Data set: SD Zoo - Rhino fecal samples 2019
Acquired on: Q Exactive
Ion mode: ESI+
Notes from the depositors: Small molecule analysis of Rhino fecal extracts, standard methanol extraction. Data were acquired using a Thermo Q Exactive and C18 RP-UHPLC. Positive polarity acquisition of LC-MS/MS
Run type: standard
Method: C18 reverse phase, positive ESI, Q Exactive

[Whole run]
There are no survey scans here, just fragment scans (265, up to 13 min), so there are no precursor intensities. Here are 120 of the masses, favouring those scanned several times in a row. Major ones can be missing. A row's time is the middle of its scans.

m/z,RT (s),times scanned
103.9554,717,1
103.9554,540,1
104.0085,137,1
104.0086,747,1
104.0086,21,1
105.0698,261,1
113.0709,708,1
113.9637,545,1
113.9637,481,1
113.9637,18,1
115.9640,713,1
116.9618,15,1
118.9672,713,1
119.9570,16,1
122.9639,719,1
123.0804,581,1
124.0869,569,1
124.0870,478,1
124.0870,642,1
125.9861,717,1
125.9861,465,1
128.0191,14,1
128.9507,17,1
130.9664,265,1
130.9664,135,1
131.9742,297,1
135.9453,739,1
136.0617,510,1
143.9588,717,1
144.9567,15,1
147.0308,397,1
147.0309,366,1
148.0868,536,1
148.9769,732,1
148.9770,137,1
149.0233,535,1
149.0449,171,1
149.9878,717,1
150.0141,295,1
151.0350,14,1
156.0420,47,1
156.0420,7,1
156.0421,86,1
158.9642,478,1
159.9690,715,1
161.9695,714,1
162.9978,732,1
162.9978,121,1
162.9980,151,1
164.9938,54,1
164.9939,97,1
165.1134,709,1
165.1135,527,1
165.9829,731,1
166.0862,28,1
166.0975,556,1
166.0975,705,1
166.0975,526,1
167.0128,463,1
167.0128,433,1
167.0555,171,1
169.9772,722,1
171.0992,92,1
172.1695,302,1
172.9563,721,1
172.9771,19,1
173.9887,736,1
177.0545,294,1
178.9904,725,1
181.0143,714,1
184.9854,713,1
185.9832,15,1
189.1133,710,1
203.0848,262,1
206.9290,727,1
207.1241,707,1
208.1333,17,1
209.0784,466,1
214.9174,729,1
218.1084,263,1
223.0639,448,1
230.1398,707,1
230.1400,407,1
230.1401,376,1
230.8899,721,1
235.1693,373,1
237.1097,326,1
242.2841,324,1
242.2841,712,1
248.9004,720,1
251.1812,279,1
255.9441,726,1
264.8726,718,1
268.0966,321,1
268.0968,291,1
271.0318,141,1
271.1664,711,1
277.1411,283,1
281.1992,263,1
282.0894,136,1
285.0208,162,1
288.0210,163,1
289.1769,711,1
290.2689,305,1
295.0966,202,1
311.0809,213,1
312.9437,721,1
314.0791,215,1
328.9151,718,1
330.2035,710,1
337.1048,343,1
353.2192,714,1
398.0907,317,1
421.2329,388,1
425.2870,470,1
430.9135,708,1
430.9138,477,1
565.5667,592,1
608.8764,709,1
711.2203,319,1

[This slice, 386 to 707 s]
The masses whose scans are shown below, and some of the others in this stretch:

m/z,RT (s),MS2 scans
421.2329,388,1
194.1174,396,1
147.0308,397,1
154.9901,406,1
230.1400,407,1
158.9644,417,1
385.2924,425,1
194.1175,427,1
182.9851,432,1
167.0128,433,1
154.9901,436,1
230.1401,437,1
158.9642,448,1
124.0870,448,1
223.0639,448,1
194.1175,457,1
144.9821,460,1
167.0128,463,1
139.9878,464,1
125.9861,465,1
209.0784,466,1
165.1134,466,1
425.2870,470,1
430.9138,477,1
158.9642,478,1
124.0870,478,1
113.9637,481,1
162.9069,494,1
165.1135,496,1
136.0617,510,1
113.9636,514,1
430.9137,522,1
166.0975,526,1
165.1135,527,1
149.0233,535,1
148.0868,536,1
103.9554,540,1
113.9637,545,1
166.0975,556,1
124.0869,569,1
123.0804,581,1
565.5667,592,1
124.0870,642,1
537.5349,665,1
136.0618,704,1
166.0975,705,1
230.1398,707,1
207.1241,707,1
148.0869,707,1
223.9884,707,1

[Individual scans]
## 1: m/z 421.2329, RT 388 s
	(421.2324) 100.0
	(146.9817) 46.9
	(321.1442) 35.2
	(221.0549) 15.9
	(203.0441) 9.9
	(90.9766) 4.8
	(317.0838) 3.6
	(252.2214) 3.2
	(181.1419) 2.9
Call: C18H39NaO7P+; most likely C18H39O7P as [M+Na]+. No structure assigned. Estimated probability 0.99. Likely class: Organic phosphoric acids and derivatives.
Assigned peaks:
m/z 146.9817 C2H5NaO4P+
m/z 203.0441 C6H13NaO4P+
m/z 221.0549 C6H15NaO5P+
m/z 321.1442 C12H27NaO6P+
m/z 421.2324 precursor
Possible structures for C18H39O7P [M+Na]+ (probability):
17% Tri(butoxyethyl)phosphate, CCCCOCCOP(=O)(OCCOCCCC)OCCOCCCC
83% other

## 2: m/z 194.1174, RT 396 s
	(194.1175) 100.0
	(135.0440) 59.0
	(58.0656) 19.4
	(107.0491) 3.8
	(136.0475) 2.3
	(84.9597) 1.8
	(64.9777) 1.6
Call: Tentatively (4-carboxyphenyl)methyl-trimethylazanium, C[N+](C)(C)Cc1ccc(C(=O)O)cc1 (C11H16NO2, [M]+). Estimated probability 0.58.
Assigned peaks:
m/z 58.0656 C3H8N+
m/z 107.0491 C7H7O+ (C4H9NO lost)
m/z 135.0440 C8H7O2+ (C3H9N lost)
m/z 194.1175 precursor
Possible structures for C11H16NO2 [M]+ (probability):
58% (4-carboxyphenyl)methyl-trimethylazanium, C[N+](C)(C)Cc1ccc(C(=O)O)cc1
6% (3-carboxyphenyl)methyl-trimethylazanium, C[N+](C)(C)Cc1cccc(C(=O)O)c1
36% other

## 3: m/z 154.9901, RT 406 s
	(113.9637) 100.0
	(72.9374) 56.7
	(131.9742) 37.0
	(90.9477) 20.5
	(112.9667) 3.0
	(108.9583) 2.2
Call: Reads as inorganic or metal-containing ion. Estimated probability 0.80.

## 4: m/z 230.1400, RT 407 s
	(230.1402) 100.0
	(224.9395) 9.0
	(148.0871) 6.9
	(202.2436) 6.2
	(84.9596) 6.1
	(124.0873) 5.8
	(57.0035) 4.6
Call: Ion formula probably C12H16N5+. A better scan would help confirm this.

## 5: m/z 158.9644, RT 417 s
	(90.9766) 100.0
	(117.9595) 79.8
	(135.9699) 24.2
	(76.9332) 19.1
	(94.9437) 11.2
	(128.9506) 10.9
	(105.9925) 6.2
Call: Reads as salt cluster ion. Estimated probability 0.80.

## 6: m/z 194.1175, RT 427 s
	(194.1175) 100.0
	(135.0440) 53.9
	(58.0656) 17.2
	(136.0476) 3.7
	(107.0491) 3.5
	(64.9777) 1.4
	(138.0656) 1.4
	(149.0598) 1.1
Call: Tentatively (4-carboxyphenyl)methyl-trimethylazanium, C[N+](C)(C)Cc1ccc(C(=O)O)cc1 (C11H16NO2, [M]+). Estimated probability 0.57.
Assigned peaks:
m/z 58.0656 C3H8N+
m/z 107.0491 C7H7O+ (C4H9NO lost)
m/z 135.0440 C8H7O2+ (C3H9N lost)
m/z 194.1175 precursor
Possible structures for C11H16NO2 [M]+ (probability):
57% (4-carboxyphenyl)methyl-trimethylazanium, C[N+](C)(C)Cc1ccc(C(=O)O)cc1
6% (3-carboxyphenyl)methyl-trimethylazanium, C[N+](C)(C)Cc1cccc(C(=O)O)c1
37% other

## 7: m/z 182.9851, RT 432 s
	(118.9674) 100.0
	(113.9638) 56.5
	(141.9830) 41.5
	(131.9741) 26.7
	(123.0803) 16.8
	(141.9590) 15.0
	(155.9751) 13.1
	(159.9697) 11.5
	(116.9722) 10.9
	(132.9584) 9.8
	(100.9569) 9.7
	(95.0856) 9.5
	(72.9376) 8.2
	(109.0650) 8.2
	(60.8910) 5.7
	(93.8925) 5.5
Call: Reads as inorganic or metal-containing ion. Estimated probability 0.80.

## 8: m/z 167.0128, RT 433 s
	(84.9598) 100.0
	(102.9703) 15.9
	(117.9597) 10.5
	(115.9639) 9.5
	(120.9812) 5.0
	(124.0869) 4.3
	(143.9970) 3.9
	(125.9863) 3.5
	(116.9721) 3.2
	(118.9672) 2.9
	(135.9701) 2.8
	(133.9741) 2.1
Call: Reads as inorganic or metal-containing ion. Estimated probability 0.80.

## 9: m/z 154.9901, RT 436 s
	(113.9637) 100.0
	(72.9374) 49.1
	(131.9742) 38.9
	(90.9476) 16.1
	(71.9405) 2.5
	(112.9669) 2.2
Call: Reads as inorganic or metal-containing ion. Estimated probability 0.80.

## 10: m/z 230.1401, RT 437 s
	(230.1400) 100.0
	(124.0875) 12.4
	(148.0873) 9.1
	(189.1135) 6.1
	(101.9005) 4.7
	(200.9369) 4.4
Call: Ion formula probably C12H16N5+. Estimated probability 0.60.
Assigned peaks:
m/z 124.0875 C6H10N3+
m/z 148.0873 C8H10N3+ (C4H6N2 lost)
m/z 189.1135 C10H13N4+ (C2H3N lost)
m/z 230.1400 precursor

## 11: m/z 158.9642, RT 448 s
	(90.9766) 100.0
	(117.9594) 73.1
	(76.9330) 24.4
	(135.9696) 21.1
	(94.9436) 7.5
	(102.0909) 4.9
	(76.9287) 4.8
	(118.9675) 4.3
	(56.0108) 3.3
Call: Reads as salt cluster ion. Estimated probability 0.80.

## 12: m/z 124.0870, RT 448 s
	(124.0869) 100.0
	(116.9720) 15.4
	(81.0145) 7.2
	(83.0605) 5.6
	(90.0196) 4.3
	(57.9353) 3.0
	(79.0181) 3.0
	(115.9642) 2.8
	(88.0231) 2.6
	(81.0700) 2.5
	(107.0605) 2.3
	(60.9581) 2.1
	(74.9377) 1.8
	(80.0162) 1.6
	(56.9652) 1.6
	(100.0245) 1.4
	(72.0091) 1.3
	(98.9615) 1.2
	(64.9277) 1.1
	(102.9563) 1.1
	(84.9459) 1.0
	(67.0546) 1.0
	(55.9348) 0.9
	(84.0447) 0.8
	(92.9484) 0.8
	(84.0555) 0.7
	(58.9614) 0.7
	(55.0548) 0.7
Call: Composition C6H10N3+; not identified further.

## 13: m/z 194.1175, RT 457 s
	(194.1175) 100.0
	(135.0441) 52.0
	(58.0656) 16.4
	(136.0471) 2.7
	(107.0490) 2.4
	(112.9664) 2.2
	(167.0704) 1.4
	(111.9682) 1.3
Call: Tentatively (4-carboxyphenyl)methyl-trimethylazanium, C[N+](C)(C)Cc1ccc(C(=O)O)cc1 (C11H16NO2, [M]+). Estimated probability 0.58.
Assigned peaks:
m/z 58.0656 C3H8N+
m/z 107.0490 C7H7O+ (C4H9NO lost)
m/z 135.0441 C8H7O2+ (C3H9N lost)
m/z 194.1175 precursor
Possible structures for C11H16NO2 [M]+ (probability):
58% (4-carboxyphenyl)methyl-trimethylazanium, C[N+](C)(C)Cc1ccc(C(=O)O)cc1
6% (3-carboxyphenyl)methyl-trimethylazanium, C[N+](C)(C)Cc1cccc(C(=O)O)c1
36% other

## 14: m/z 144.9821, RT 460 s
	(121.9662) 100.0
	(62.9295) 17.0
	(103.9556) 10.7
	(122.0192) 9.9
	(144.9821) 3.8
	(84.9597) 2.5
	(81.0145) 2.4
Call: Reads as inorganic or metal-containing ion. Estimated probability 0.80.

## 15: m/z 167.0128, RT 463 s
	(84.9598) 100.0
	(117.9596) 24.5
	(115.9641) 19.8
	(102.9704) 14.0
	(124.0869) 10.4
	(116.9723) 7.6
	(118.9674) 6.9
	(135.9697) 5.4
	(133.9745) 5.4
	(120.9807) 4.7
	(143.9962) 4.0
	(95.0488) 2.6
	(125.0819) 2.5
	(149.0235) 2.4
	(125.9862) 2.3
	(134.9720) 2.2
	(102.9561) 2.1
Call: Reads as inorganic or metal-containing ion. Estimated probability 0.80.

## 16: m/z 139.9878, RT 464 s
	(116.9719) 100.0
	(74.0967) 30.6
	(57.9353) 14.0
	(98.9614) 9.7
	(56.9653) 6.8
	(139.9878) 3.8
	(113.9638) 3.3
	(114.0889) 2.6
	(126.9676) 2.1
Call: Reads as inorganic or metal-containing ion. Estimated probability 0.80.

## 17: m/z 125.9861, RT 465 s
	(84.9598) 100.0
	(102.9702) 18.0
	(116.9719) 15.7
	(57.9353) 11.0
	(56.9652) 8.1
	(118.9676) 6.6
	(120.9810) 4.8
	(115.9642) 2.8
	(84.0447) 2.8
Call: Reads as inorganic or metal-containing ion. Estimated probability 0.80.

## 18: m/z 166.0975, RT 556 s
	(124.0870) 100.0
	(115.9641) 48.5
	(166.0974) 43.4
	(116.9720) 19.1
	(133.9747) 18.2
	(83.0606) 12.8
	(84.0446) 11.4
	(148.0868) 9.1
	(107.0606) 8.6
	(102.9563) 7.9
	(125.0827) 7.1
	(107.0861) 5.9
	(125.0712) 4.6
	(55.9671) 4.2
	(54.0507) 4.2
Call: C8H12N3O+; most likely C8H11N3O as [M+H]+. No structure assigned. Estimated probability 0.94.
Assigned peaks:
m/z 83.0606 C4H7N2+ (C4H5NO lost)
m/z 84.0446 C4H6NO+ (C4H6N2 lost)
m/z 107.0606 C6H7N2+ (C2H5NO lost)
m/z 124.0870 C6H10N3+ (C2H2O lost)
m/z 125.0712 C6H9N2O+ (C2H3N lost)
m/z 148.0868 C8H10N3+ (H2O lost)
m/z 166.0974 precursor

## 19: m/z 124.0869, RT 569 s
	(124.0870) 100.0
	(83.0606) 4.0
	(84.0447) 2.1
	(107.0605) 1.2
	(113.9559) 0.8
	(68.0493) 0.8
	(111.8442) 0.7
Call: Composition C6H10N3+; not identified further. Estimated probability 1.00. Likely class: Diazines.
Assigned peaks:
m/z 68.0493 C4H6N+ (C2H4N2 lost)
m/z 83.0606 C4H7N2+ (C2H3N lost)
m/z 107.0605 C6H7N2+ (NH3 lost)
m/z 124.0870 precursor

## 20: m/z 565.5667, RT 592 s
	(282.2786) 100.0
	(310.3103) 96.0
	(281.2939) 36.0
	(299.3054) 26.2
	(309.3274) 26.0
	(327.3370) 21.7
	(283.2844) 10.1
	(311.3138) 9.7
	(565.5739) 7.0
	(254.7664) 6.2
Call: Likely N-[2-(hexadecanoylamino)ethyl]octadecanamide, CCCCCCCCCCCCCCCCCC(=O)NCCNC(=O)CCCCCCCCCCCCCCC or a close isomer (C36H72N2O2, [M+H]+). Estimated probability 0.73. Likely class: Fatty Acyls.
Assigned peaks:
m/z 282.2786 C18H36NO+
m/z 299.3054 C18H39N2O+
m/z 309.3274 C20H41N2+
m/z 310.3103 C20H40NO+
m/z 327.3370 C20H43N2O+

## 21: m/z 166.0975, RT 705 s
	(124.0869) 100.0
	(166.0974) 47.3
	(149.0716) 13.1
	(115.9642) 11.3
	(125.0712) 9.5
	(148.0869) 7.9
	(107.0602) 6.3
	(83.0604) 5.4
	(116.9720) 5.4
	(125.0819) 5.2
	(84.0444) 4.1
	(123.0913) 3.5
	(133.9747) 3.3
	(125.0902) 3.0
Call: Composition C8H12N3O+; not identified further. Estimated probability 1.00. Likely class: Organonitrogen compounds.
Assigned peaks:
m/z 83.0604 C4H7N2+ (C4H5NO lost)
m/z 84.0444 C4H6NO+ (C4H6N2 lost)
m/z 107.0602 C6H7N2+ (C2H5NO lost)
m/z 124.0869 C6H10N3+ (C2H2O lost)
m/z 125.0712 C6H9N2O+ (C2H3N lost)
m/z 148.0869 C8H10N3+ (H2O lost)
m/z 149.0716 C8H9N2O+ (NH3 lost)
m/z 166.0974 precursor

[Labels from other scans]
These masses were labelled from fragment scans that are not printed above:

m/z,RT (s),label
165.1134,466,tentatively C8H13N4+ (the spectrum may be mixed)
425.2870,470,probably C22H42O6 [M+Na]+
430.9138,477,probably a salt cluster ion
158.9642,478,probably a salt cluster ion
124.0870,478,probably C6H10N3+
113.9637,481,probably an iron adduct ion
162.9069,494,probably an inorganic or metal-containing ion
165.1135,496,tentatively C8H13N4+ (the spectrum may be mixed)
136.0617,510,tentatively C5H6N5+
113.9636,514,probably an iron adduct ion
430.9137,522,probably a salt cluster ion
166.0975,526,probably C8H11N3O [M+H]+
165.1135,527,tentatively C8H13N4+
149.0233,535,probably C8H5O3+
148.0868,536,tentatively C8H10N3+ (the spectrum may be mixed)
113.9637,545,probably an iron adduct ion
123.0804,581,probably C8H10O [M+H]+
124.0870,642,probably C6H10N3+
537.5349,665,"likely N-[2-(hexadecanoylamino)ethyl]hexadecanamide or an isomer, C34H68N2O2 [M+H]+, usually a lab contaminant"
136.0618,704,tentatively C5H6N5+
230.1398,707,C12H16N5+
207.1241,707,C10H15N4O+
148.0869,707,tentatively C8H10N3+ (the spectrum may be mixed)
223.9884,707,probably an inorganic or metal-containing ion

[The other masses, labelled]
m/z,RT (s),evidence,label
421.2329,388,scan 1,probably C18H39O7P [M+Na]+
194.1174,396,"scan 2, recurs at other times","tentatively (4-carboxyphenyl)methyl-trimethylazanium, C11H16NO2 [M]+, usually a lab contaminant (perhaps background, or a peak's tail)"
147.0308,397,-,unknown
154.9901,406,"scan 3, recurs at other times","probably an inorganic or metal-containing ion (perhaps background, or a peak's tail)"
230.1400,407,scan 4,tentatively C12H16N5+
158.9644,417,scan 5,probably a salt cluster ion
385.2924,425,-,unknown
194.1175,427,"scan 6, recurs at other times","tentatively (4-carboxyphenyl)methyl-trimethylazanium, C11H16NO2 [M]+, usually a lab contaminant (perhaps background, or a peak's tail)"
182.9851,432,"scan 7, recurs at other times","probably an inorganic or metal-containing ion (perhaps background, or a peak's tail)"
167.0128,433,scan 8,probably an inorganic or metal-containing ion
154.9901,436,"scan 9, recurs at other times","probably an inorganic or metal-containing ion (perhaps background, or a peak's tail)"
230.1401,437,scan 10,tentatively C12H16N5+
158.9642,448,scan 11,probably a salt cluster ion
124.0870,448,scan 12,probably C6H10N3+
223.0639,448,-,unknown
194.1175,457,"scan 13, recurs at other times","tentatively (4-carboxyphenyl)methyl-trimethylazanium, C11H16NO2 [M]+, usually a lab contaminant (perhaps background, or a peak's tail)"
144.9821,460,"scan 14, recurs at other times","probably an inorganic or metal-containing ion (perhaps background, or a peak's tail)"
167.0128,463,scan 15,probably an inorganic or metal-containing ion
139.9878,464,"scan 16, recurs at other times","probably an inorganic or metal-containing ion (perhaps background, or a peak's tail)"
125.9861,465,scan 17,probably an inorganic or metal-containing ion
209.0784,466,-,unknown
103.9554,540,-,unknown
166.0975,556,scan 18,probably C8H11N3O [M+H]+
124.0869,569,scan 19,C6H10N3+
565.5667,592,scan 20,"likely N-[2-(hexadecanoylamino)ethyl]octadecanamide or an isomer, C36H72N2O2 [M+H]+, usually a lab contaminant"
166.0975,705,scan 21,C8H12N3O+